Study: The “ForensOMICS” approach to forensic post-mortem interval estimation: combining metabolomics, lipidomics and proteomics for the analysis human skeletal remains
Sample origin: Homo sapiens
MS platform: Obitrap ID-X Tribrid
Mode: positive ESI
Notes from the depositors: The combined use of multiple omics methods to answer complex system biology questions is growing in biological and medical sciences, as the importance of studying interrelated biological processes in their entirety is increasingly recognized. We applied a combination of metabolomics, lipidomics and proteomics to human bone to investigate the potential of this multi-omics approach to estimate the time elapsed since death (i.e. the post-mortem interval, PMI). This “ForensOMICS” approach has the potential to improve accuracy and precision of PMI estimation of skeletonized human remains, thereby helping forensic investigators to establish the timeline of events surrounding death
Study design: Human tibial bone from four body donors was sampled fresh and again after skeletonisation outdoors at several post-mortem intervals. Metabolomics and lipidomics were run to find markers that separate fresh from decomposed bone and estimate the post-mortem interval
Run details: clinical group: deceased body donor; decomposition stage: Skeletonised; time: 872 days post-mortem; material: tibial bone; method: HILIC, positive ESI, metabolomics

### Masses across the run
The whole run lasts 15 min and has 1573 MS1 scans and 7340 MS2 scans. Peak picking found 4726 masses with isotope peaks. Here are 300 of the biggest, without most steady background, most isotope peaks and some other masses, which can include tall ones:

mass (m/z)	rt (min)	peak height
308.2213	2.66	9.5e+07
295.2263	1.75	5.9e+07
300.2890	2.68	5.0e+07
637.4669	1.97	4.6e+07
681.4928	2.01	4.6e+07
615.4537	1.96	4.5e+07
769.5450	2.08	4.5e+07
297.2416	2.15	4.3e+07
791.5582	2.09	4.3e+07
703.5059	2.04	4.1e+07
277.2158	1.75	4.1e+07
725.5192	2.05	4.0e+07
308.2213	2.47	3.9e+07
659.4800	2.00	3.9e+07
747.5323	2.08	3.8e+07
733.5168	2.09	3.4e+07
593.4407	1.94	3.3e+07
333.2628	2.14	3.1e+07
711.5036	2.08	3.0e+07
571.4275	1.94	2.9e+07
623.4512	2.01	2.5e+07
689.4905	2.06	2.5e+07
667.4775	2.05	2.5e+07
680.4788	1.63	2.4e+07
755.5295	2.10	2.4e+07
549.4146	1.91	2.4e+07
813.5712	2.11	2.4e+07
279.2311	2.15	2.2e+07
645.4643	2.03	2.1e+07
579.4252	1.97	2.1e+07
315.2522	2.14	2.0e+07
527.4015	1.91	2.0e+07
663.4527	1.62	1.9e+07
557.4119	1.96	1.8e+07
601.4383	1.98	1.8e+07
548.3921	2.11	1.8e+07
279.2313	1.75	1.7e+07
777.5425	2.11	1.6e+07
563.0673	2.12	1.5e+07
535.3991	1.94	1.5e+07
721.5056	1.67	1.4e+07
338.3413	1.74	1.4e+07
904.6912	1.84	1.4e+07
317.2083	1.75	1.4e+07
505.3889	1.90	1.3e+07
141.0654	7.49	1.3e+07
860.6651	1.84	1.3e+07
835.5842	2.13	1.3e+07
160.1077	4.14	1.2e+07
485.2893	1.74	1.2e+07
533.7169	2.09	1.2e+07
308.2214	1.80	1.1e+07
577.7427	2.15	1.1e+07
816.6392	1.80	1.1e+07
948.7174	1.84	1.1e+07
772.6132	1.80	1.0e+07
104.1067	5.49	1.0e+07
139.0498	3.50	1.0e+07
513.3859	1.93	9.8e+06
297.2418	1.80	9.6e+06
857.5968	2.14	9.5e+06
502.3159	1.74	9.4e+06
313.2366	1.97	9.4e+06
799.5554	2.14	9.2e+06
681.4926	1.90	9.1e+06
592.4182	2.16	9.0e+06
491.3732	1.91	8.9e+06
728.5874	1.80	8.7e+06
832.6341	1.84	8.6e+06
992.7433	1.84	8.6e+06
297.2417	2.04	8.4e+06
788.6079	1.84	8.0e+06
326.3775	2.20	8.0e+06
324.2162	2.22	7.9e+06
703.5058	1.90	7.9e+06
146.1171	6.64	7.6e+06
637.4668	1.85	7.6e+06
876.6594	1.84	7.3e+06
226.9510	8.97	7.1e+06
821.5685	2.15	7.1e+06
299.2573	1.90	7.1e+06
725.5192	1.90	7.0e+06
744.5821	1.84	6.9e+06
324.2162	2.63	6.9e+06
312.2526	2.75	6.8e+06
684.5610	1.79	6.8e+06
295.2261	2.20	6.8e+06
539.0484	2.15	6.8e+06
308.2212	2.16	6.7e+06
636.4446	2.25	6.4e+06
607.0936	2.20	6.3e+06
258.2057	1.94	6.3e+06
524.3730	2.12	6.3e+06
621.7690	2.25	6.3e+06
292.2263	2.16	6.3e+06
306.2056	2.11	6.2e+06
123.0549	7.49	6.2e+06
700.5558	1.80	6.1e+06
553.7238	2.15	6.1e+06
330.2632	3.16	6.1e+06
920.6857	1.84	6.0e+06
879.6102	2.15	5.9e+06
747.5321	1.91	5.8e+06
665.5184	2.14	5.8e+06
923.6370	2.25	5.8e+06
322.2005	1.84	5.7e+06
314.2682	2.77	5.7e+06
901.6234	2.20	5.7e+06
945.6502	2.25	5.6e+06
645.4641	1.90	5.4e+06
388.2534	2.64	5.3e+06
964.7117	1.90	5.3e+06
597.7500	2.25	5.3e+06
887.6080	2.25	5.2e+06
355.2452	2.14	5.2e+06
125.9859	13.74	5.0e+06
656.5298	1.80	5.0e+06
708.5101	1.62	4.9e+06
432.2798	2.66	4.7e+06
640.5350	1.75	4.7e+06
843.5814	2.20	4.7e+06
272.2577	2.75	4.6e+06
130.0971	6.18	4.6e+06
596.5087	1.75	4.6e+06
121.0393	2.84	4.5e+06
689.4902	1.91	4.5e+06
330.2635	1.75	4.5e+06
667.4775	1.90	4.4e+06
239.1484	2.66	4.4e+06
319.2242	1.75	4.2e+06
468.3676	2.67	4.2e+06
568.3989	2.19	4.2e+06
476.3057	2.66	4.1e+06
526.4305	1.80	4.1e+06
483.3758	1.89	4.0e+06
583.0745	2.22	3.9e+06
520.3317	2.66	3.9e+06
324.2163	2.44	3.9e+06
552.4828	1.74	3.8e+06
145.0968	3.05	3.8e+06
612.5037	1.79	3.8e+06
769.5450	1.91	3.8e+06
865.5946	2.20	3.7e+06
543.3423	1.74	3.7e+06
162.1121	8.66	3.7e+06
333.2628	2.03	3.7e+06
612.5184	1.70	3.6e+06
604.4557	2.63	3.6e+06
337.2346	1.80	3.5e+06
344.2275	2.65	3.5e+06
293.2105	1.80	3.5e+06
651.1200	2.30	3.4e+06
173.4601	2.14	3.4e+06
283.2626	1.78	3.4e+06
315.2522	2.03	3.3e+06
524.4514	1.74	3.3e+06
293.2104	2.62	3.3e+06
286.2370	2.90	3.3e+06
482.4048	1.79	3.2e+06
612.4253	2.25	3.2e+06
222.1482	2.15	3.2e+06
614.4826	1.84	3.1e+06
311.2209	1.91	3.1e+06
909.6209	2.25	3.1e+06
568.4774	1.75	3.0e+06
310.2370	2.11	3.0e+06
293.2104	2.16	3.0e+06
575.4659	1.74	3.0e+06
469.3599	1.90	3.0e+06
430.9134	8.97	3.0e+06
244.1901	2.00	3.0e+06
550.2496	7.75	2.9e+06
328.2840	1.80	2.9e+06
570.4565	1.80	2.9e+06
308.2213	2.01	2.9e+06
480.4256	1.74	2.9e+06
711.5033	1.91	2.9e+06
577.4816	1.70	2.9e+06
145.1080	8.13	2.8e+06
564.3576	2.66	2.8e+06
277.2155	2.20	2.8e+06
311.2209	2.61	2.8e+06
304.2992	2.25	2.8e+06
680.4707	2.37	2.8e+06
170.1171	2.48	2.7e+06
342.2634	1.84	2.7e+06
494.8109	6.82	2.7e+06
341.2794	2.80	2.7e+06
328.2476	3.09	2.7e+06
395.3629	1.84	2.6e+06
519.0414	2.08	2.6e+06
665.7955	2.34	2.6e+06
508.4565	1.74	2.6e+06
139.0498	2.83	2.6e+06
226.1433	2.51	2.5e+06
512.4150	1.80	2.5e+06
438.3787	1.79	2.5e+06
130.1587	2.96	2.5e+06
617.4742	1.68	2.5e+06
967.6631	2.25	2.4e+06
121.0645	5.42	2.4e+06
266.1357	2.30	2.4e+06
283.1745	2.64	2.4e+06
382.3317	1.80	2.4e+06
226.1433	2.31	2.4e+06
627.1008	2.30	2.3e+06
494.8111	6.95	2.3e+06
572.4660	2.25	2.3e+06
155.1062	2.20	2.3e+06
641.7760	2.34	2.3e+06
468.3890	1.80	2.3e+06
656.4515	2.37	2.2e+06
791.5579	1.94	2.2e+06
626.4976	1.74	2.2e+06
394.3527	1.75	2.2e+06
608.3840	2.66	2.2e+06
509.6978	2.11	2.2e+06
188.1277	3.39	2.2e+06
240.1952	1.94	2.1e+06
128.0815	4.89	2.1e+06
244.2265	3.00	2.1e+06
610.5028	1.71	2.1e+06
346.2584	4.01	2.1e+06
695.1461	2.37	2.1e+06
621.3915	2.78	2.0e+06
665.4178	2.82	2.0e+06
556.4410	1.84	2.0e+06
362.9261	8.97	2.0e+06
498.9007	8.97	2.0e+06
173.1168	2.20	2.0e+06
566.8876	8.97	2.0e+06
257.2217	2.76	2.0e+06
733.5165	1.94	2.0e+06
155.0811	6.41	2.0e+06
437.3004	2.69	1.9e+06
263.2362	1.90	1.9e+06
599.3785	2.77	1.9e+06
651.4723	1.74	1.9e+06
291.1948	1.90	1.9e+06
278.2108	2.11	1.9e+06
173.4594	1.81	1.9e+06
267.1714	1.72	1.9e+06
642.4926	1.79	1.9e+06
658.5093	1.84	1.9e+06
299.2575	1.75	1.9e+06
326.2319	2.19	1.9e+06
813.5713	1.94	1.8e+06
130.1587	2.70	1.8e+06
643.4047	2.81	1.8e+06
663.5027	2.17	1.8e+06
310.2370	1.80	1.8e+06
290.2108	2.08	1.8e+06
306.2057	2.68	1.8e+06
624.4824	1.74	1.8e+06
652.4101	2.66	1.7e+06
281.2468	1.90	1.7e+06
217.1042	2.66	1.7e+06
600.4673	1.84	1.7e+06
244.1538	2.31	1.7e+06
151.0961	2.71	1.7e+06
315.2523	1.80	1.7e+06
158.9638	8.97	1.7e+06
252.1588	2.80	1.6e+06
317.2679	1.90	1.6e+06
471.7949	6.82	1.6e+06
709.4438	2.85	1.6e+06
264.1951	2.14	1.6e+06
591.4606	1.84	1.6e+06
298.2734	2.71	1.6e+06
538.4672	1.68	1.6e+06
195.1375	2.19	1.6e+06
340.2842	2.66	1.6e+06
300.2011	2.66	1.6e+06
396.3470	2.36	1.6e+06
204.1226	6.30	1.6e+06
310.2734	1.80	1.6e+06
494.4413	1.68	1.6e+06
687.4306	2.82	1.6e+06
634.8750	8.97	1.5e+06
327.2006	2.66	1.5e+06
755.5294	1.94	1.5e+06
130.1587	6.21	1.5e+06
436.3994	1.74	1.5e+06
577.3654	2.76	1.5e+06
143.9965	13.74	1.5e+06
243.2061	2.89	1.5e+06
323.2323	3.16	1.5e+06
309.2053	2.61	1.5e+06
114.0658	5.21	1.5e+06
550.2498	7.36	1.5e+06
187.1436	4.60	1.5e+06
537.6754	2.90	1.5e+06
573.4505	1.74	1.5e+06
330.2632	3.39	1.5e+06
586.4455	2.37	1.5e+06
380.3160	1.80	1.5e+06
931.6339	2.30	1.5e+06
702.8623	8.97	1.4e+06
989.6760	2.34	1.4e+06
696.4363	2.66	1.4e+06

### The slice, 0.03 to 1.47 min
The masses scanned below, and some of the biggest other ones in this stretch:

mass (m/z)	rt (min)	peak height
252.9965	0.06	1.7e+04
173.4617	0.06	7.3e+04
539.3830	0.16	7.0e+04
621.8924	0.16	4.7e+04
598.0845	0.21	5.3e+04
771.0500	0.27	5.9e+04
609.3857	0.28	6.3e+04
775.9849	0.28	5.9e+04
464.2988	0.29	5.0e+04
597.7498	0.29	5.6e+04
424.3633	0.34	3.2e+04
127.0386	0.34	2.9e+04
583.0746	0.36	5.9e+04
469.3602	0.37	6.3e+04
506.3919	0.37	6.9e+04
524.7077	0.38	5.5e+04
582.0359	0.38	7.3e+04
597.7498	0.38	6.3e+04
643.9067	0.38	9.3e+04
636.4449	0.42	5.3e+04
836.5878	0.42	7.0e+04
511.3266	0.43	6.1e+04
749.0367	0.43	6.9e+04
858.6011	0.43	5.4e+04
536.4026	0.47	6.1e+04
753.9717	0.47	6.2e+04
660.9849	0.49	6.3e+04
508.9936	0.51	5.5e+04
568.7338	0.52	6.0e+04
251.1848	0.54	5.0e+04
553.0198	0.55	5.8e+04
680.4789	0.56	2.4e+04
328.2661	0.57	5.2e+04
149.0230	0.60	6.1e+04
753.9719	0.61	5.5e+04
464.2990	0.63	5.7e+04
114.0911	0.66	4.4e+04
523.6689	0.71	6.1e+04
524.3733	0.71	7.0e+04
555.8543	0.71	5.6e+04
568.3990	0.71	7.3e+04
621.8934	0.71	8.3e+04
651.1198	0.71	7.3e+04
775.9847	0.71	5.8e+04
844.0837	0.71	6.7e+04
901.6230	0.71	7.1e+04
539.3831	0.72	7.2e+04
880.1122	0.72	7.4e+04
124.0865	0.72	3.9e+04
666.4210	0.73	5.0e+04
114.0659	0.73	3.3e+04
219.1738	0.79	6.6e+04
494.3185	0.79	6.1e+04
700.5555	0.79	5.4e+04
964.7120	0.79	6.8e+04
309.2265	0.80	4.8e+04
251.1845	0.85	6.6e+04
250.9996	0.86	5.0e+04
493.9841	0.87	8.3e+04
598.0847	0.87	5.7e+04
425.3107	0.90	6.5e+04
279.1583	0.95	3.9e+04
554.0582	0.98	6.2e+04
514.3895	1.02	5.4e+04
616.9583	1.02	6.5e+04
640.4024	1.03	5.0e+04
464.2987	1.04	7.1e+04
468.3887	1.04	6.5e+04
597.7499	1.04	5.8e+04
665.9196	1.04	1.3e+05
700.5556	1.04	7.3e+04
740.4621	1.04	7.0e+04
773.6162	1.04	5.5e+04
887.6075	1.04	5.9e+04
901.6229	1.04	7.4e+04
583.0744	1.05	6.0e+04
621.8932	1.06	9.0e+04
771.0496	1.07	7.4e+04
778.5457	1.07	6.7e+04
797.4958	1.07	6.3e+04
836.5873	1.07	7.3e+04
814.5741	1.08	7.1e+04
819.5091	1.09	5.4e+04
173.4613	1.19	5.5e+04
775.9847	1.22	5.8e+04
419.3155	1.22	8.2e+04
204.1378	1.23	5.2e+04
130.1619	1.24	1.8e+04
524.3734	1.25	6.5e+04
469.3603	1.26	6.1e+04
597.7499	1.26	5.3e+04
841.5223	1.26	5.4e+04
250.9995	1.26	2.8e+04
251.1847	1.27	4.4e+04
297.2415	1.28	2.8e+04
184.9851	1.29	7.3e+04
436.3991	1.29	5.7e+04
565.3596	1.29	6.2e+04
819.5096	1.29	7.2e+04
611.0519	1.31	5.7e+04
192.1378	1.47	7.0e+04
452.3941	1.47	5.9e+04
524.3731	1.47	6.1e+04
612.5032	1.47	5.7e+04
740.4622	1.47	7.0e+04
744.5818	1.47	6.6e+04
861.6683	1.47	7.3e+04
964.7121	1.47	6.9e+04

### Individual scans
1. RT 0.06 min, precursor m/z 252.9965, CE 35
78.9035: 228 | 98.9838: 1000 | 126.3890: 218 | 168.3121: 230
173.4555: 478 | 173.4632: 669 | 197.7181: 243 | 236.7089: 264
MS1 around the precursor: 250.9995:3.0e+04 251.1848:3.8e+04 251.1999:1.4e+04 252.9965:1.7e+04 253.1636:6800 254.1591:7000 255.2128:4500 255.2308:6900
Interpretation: Ion formula probably C6H14Cl2O4P+. The selected precursor is its M+2 isotope peak.

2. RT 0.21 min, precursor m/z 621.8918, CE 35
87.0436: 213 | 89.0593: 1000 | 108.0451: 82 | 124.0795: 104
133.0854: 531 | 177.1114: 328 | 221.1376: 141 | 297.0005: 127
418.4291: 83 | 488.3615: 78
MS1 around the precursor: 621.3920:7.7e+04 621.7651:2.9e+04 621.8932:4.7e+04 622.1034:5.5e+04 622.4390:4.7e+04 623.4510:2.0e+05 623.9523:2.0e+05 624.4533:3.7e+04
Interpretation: No confident match or formula. The spectrum may be mixed.

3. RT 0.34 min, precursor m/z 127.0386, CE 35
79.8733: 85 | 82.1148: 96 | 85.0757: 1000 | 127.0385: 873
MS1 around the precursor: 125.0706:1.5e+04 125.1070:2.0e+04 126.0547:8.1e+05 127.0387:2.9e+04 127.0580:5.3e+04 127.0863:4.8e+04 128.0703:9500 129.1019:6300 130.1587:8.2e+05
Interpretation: Ion formula probably C6H7O3+. The spectrum may be mixed.

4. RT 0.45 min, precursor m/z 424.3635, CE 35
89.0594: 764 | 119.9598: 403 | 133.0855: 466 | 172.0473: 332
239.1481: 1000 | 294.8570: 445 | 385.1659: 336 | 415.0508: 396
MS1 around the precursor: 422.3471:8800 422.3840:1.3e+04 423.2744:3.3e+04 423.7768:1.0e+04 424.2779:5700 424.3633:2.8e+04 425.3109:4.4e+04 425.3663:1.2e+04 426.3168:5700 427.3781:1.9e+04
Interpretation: [M+NH4]+ of C22H46O6; probably Laureth-5, CCCCCCCCCCCCOCCOCCOCCOCCOCCO or a near isomer. This scan alone may not settle the call. (p = 0.72).
Peak assignments:
m/z 239.1481 C10H23O6+
Chance of each structure for C22H46O6 [M+NH4]+:
Laureth-5, CCCCCCCCCCCCOCCOCCOCCOCCOCCO (44%)
CCCCCCCCCCC(C)OCCOCCOCCOCCOCCO (15%)
CCCCCCCCCC(CC)OCCOCCOCCOCCOCCO (8%)
CCCCCCCC(CCCC)OCCOCCOCCOCCOCCO (4%)
other (29%)

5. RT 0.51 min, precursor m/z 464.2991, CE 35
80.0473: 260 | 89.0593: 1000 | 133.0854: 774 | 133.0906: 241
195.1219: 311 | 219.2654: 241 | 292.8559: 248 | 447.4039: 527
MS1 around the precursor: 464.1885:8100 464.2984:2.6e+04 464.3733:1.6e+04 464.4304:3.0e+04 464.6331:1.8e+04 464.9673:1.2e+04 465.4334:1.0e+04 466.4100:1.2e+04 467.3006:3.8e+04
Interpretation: Ion formula probably C26H42NO6+. This scan alone may not settle the call. (p = 0.86) The spectrum may be mixed.
Peak assignments:
m/z 195.1219 C8H19O5+

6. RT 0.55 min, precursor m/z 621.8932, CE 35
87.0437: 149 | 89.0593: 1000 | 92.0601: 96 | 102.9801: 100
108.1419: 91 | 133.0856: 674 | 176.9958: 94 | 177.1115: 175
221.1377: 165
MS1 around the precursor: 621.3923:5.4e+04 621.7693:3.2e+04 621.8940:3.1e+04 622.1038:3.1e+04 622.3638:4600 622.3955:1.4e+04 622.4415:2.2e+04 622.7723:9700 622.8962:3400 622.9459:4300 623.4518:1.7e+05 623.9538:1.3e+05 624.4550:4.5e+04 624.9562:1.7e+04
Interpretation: No annotation. The spectrum may be mixed.

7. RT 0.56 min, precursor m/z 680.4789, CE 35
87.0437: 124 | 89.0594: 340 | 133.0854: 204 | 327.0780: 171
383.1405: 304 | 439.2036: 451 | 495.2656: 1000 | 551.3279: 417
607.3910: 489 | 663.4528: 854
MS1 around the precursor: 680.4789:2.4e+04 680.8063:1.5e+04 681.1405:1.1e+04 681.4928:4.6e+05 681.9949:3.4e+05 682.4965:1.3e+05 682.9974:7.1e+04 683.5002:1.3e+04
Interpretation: [M+NH4]+ of C42H63O4P; best candidate, uncertain: Tris(2,4-di-tert-butylphenyl)phosphate, CC(C)(C)c1ccc(OP(=O)(Oc2ccc(C(C)(C)C)cc2C(C)(C)C)Oc2ccc(C(C)(C)C)cc2C(C)(C)C)c(C(C)(C)C)c1. (p = 0.51). Class: Organic phosphoric acids and derivatives.
Peak assignments:
m/z 383.1405 C22H24O4P+
m/z 495.2656 C30H40O4P+
m/z 551.3279 C34H48O4P+
m/z 663.4528 C42H64O4P+ (NH3 lost)
Chance of each structure for C42H63O4P [M+NH4]+:
Tris(2,4-di-tert-butylphenyl)phosphate, CC(C)(C)c1ccc(OP(=O)(Oc2ccc(C(C)(C)C)cc2C(C)(C)C)Oc2ccc(C(C)(C)C)cc2C(C)(C)C)c(C(C)(C)C)c1 (51%)
other (49%)

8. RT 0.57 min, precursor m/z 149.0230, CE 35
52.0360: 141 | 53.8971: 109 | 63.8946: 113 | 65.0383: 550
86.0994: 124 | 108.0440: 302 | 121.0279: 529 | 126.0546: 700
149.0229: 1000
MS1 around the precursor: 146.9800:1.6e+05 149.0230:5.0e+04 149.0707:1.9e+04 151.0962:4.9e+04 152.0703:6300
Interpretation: The ion is C8H5O3+. May be an in-source fragment.

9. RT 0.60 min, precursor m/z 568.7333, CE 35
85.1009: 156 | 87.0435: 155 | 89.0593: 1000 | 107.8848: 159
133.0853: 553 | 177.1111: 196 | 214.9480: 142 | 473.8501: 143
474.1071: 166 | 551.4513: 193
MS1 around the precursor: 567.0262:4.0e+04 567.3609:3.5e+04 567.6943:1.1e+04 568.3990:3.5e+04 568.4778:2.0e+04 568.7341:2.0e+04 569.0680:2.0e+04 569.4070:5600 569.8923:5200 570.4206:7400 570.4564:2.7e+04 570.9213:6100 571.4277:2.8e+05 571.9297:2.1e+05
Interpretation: No confident match or formula. The spectrum may be mixed.

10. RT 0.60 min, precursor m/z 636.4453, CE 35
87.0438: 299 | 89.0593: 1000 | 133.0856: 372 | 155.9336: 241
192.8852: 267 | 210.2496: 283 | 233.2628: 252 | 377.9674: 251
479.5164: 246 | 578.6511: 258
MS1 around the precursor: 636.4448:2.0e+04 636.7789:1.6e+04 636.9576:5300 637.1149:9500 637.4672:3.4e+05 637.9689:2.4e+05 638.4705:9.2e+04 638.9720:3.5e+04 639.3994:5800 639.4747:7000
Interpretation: Unassigned. The spectrum may be mixed.

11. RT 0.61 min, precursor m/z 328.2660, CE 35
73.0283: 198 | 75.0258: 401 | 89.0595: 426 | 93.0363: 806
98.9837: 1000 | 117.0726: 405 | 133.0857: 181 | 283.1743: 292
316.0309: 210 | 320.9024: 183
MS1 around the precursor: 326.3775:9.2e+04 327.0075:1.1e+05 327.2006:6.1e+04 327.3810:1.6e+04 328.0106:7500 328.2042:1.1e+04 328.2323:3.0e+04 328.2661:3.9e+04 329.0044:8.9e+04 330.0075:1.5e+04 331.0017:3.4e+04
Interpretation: No confident match or formula. The spectrum may be mixed.

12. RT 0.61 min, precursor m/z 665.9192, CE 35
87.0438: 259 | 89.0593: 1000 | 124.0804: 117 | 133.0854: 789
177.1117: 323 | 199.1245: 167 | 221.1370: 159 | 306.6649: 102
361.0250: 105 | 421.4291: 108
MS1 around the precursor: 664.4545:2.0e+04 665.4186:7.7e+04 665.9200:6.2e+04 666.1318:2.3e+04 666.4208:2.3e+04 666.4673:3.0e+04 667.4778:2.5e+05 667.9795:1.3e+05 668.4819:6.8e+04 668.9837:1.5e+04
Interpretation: No confident match or formula. The spectrum may be mixed.

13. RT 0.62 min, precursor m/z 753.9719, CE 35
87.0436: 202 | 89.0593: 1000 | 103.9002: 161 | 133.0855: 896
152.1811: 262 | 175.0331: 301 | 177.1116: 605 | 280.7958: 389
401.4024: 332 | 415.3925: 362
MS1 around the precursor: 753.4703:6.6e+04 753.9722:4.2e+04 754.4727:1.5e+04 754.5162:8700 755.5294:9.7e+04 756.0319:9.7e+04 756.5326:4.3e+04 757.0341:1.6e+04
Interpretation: Not annotated. The spectrum may be mixed.

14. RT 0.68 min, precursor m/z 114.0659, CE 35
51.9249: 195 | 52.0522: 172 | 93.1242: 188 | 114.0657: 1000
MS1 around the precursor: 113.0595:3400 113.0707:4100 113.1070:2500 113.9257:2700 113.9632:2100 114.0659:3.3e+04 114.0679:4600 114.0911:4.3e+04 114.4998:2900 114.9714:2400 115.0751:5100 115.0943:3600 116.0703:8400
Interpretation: The ion is C4H8N3O+. This scan alone may not settle the call. The spectrum may be mixed.

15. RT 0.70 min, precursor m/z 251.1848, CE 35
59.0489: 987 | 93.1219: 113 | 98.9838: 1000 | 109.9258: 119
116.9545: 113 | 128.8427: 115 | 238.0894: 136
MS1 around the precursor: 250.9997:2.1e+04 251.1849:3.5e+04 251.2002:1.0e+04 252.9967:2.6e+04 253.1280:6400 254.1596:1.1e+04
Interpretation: Ion formula probably C12H27O5+. This scan alone may not settle the call. Some main peaks are unassigned, so the spectrum may be mixed.

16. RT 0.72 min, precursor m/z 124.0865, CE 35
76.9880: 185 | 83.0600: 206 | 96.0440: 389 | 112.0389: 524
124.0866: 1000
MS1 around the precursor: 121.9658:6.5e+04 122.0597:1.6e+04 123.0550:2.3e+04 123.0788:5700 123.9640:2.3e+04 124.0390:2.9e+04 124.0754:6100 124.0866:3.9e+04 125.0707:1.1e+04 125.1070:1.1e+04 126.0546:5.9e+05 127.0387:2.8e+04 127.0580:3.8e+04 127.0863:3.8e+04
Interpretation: Ion formula probably C6H10N3+. This scan alone may not settle the call. The spectrum may be mixed.

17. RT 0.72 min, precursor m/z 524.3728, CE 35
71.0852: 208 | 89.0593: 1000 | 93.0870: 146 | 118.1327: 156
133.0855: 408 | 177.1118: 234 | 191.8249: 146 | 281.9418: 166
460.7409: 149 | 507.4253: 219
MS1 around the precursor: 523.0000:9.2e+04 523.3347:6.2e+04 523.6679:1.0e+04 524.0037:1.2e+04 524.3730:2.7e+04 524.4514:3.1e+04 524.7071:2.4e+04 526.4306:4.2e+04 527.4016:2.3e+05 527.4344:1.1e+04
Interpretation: Not annotated. The spectrum may be mixed.

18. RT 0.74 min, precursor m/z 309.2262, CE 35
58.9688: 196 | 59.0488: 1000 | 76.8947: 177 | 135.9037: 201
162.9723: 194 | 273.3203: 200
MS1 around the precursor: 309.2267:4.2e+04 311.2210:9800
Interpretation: Ion C15H33O6+, likely [M+H]+ of C15H32O6; structure open. This scan alone may not settle the call. (p = 0.70).
Peak assignments:
m/z 59.0488 C3H7O+
Chance of each structure for C15H32O6 [M+H]+:
PPG (5), CC(O)COC(C)COC(C)COC(C)COC(C)CO (24%)
other (76%)

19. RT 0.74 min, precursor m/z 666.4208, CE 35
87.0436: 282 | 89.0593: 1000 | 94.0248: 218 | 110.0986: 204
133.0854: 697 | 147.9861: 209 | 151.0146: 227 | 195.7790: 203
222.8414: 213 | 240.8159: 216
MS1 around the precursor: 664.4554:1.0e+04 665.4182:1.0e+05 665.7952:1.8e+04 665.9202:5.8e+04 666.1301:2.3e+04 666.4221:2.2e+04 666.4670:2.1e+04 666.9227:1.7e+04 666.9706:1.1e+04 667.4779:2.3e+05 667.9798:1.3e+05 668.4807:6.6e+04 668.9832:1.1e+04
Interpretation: Unassigned. The spectrum may be mixed.

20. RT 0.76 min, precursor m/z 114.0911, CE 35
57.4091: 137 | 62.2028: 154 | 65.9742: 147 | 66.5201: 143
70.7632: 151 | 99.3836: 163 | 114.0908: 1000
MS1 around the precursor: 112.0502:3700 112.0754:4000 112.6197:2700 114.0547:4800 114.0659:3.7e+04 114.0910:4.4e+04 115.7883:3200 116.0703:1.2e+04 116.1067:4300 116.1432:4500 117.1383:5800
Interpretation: The ion is C6H12NO+. This scan alone may not settle the call.

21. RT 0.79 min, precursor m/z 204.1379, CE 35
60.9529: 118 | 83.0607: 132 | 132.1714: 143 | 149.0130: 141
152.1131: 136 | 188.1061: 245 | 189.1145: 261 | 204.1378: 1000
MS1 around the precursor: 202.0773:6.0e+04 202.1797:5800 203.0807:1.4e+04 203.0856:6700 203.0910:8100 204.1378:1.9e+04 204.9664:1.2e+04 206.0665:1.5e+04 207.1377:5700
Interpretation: Ion formula probably C13H18NO+.

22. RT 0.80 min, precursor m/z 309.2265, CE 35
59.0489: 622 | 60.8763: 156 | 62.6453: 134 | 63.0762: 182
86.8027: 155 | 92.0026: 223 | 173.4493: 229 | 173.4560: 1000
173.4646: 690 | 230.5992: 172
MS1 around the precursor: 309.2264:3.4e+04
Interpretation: Ion formula probably C15H33O6+. Some main peaks are unassigned, so the spectrum may be mixed.

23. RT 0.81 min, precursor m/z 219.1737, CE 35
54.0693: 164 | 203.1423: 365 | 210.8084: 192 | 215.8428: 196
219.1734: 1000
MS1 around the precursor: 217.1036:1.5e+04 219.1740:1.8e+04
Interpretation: Ion formula probably C15H23O+.

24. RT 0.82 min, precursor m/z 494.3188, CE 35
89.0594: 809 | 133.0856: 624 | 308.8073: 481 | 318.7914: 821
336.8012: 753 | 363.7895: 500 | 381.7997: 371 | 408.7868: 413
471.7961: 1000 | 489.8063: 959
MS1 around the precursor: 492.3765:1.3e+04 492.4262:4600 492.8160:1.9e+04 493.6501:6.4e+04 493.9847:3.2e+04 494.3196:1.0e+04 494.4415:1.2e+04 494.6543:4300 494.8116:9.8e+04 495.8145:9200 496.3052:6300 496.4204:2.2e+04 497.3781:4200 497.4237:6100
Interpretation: Not annotated. The spectrum may be mixed.

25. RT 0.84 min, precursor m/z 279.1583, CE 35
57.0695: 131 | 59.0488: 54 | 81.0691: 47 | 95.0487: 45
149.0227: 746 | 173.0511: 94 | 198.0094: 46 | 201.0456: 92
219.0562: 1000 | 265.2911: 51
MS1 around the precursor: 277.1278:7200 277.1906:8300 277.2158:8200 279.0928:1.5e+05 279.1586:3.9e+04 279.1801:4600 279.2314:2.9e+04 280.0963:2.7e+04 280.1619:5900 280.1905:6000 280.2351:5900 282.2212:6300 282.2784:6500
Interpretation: The ion is C16H23O4+. The spectrum may be mixed.

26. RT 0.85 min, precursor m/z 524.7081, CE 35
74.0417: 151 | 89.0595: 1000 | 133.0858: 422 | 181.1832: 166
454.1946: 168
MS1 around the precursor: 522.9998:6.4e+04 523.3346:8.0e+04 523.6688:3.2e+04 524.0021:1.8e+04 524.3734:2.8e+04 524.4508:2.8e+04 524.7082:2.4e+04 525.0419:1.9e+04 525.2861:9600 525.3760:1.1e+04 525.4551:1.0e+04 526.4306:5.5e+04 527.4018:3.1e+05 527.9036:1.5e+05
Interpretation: No annotation. The spectrum may be mixed.

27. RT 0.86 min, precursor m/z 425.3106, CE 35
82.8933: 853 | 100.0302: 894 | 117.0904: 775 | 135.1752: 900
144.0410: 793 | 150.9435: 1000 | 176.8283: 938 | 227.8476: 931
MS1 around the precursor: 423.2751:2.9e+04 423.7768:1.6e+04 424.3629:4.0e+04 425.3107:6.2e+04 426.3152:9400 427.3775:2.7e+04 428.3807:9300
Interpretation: Ion formula probably C21H45O8+. This scan alone may not settle the call. Some main peaks are unassigned, so the spectrum may be mixed.

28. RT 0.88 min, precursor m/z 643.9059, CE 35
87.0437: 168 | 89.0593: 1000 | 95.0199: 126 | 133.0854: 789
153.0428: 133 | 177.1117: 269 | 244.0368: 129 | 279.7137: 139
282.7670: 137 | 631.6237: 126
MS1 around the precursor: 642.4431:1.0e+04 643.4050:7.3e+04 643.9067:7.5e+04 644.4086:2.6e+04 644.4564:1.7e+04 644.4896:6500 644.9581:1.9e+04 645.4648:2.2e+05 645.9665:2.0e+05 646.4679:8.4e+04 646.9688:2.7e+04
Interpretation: Unassigned. The spectrum may be mixed.

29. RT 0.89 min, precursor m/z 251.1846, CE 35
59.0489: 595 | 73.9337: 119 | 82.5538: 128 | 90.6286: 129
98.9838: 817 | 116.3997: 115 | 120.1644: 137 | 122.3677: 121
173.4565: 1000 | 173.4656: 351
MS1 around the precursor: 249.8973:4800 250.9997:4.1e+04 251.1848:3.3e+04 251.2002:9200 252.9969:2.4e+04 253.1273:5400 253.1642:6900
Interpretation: Ion formula probably C12H27O5+. This scan alone may not settle the call. Some main peaks are unassigned, so the spectrum may be mixed. The spectrum may be mixed.

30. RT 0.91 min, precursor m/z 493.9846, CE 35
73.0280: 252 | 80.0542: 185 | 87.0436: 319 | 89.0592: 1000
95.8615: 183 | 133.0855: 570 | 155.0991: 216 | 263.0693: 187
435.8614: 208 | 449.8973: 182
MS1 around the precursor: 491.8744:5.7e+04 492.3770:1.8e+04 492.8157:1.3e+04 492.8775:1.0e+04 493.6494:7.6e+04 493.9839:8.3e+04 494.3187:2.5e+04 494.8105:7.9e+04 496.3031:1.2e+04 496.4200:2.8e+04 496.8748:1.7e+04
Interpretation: Unknown. The spectrum may be mixed.

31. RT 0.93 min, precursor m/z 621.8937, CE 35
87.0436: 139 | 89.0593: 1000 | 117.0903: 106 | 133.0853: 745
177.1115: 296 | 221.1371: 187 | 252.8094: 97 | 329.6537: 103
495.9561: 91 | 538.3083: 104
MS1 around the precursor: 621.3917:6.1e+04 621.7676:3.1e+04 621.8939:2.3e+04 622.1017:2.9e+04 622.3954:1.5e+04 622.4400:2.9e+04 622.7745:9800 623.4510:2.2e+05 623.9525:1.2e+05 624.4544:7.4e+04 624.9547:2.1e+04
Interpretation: Not annotated. The spectrum may be mixed.

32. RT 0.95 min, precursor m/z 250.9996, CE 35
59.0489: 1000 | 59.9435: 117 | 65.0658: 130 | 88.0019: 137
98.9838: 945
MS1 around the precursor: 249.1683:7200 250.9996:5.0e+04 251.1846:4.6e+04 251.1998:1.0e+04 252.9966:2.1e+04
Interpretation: Ion formula probably C6H14Cl2O4P+. (p = 0.54) The spectrum may be mixed.
Peak assignments:
m/z 59.0489 C3H7O+
Chance of each structure for C6H13Cl2O4P [M+H]+:
Bis-(1-chloro-2-propyl) phosphate, CC(CCl)OP(=O)(O)OC(C)CCl (41%)
other (59%)

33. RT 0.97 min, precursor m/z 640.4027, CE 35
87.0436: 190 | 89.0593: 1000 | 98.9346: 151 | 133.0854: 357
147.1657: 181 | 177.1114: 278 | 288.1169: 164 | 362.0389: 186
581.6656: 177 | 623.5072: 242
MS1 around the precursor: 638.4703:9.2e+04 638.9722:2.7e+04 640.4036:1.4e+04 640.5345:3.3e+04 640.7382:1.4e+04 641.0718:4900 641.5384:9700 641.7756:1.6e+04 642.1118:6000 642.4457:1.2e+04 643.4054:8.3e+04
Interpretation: Unassigned. The spectrum may be mixed.

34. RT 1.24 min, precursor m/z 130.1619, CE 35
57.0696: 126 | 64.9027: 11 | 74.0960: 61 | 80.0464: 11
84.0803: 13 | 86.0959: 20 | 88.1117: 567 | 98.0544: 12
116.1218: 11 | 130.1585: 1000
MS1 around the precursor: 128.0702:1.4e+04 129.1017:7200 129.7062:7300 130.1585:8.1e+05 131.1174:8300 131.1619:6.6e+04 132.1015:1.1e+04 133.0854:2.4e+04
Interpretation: No confident match or formula. The spectrum may be mixed.

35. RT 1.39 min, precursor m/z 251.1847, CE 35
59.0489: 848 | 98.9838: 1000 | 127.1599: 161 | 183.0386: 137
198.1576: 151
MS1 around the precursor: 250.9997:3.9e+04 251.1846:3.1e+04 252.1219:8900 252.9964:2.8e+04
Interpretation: Ion formula probably C12H27O5+. This scan alone may not settle the call. Some main peaks are unassigned, so the spectrum may be mixed. The spectrum may be mixed.

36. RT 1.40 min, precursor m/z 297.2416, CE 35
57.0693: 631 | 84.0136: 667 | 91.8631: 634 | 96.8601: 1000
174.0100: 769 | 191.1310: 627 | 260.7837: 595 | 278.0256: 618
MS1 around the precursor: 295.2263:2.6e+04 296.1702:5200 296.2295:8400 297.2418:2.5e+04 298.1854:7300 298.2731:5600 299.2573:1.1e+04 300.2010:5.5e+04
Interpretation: Ion formula probably C18H33O3+. Some main peaks are unassigned, so the spectrum may be mixed.

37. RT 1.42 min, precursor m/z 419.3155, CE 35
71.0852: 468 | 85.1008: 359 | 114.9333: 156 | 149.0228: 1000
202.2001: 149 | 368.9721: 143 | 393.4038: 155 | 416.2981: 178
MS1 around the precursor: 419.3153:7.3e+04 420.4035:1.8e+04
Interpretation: [M+H]+ of C26H42O4; probably Diisononyl phthalate, CC(C)CCCCCCOC(=O)c1ccccc1C(=O)OCCCCCCC(C)C or a near isomer. (p = 0.80).
Peak assignments:
m/z 71.0852 C5H11+
m/z 85.1008 C6H13+
m/z 149.0228 C8H5O3+
Chance of each structure for C26H42O4 [M+H]+:
Diisononyl phthalate, CC(C)CCCCCCOC(=O)c1ccccc1C(=O)OCCCCCCC(C)C (33%)
Bis(3,5,5-trimethylhexyl) phthalate, CC(CCOC(=O)c1ccccc1C(=O)OCCC(C)CC(C)(C)C)CC(C)(C)C (9%)
bis(2,4-dimethylheptyl) benzene-1,2-dicarboxylate, CCCC(C)CC(C)COC(=O)c1ccccc1C(=O)OCC(C)CC(C)CCC (5%)
Dinonyl phthalate, CCCCCCCCCOC(=O)c1ccccc1C(=O)OCCCCCCCCC (4%)
other (49%)

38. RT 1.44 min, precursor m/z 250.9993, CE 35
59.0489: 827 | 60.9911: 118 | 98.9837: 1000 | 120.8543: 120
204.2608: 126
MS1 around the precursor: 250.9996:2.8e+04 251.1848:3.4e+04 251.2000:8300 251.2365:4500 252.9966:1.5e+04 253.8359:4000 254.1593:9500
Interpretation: Likely Bis-(1-chloro-2-propyl) phosphate, CC(CCl)OP(=O)(O)OC(C)CCl (C6H13Cl2O4P, [M+H]+). (p = 0.70) The spectrum may be mixed.
Peak assignments:
m/z 59.0489 C3H7O+
Chance of each structure for C6H13Cl2O4P [M+H]+:
Bis-(1-chloro-2-propyl) phosphate, CC(CCl)OP(=O)(O)OC(C)CCl (70%)
other (30%)

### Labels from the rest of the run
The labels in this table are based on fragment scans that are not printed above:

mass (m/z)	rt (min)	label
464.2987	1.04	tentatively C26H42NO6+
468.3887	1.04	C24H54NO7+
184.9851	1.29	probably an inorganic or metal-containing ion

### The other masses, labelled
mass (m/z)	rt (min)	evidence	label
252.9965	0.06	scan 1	perhaps an isotope peak of C6H14Cl2O4P+
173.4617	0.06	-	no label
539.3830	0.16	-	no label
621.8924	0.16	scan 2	no label
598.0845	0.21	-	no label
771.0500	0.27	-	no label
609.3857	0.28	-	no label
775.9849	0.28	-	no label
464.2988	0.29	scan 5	tentatively C26H42NO6+ (the spectrum may be mixed)
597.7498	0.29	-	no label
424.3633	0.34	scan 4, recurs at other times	likely Laureth-5 or an isomer, C22H46O6 [M+NH4]+, usually a lab contaminant (perhaps background, or a peak's tail)
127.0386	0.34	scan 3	tentatively C6H7O3+ (the spectrum may be mixed)
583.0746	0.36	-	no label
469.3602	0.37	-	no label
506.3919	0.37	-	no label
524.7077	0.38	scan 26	no label
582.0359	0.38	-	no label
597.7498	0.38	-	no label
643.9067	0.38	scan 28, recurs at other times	no label (perhaps background, or a peak's tail)
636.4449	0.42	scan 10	no label
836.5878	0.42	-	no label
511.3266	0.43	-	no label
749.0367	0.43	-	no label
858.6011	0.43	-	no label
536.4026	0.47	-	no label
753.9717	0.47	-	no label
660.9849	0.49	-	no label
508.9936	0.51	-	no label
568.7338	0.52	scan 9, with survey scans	probably an isotope peak of 568.3990
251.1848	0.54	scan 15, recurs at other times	tentatively C12H27O5+ (the spectrum may be mixed) (perhaps background, or a peak's tail)
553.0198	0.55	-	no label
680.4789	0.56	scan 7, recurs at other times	tentatively Tris(2,4-di-tert-butylphenyl)phosphate, C42H63O4P [M+NH4]+, usually a lab contaminant (perhaps background, or a peak's tail)
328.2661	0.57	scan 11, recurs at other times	no label (perhaps background, or a peak's tail)
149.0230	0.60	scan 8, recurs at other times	probably C8H5O3+ (perhaps background, or a peak's tail)
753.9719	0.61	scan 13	no label
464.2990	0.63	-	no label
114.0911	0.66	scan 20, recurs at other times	probably C6H12NO+ (perhaps background, or a peak's tail)
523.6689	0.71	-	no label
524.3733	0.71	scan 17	no label
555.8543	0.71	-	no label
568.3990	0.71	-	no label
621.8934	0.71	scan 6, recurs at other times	no label (perhaps background, or a peak's tail)
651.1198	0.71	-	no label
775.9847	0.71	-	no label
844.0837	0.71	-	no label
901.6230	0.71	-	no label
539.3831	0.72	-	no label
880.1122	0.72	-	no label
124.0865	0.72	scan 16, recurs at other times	tentatively C6H10N3+ (the spectrum may be mixed) (perhaps background, or a peak's tail)
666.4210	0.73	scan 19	no label
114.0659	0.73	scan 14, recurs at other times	probably C4H8N3O+ (the spectrum may be mixed) (perhaps background, or a peak's tail)
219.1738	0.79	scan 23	tentatively C15H23O+
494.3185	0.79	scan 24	no label
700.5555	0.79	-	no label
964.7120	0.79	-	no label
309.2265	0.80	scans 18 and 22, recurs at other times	probably C15H32O6 [M+H]+ (perhaps background, or a peak's tail)
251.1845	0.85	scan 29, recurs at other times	tentatively C12H27O5+ (the spectrum may be mixed) (perhaps background, or a peak's tail)
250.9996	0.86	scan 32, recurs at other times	tentatively C6H14Cl2O4P+ (the spectrum may be mixed) (perhaps background, or a peak's tail)
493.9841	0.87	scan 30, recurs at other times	no label (perhaps background, or a peak's tail)
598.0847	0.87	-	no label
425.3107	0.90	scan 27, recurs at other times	tentatively C21H45O8+ (the spectrum may be mixed) (perhaps background, or a peak's tail)
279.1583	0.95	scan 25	probably C16H23O4+ (the spectrum may be mixed)
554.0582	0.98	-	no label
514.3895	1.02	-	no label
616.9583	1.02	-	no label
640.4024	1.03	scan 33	no label
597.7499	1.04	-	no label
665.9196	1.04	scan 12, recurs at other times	no label (perhaps background, or a peak's tail)
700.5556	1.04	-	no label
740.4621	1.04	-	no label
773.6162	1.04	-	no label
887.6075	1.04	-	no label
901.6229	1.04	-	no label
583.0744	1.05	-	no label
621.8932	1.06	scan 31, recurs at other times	no label (perhaps background, or a peak's tail)
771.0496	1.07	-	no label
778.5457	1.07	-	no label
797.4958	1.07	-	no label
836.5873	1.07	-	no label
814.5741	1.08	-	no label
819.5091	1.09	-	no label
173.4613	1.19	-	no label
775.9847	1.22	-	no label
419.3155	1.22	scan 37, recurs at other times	likely Diisononyl phthalate or an isomer, C26H42O4 [M+H]+, usually a lab contaminant (perhaps background, or a peak's tail)
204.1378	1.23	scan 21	tentatively C13H18NO+
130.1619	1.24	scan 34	no label
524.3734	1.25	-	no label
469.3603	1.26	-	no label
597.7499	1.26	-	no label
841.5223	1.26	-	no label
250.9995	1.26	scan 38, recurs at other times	likely Bis-(1-chloro-2-propyl) phosphate, C6H13Cl2O4P [M+H]+ (the spectrum may be mixed), usually a lab contaminant (perhaps background, or a peak's tail)
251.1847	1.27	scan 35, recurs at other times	tentatively C12H27O5+ (the spectrum may be mixed) (perhaps background, or a peak's tail)
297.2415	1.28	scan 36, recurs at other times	tentatively C18H33O3+ (the spectrum may be mixed) (perhaps background, or a peak's tail)
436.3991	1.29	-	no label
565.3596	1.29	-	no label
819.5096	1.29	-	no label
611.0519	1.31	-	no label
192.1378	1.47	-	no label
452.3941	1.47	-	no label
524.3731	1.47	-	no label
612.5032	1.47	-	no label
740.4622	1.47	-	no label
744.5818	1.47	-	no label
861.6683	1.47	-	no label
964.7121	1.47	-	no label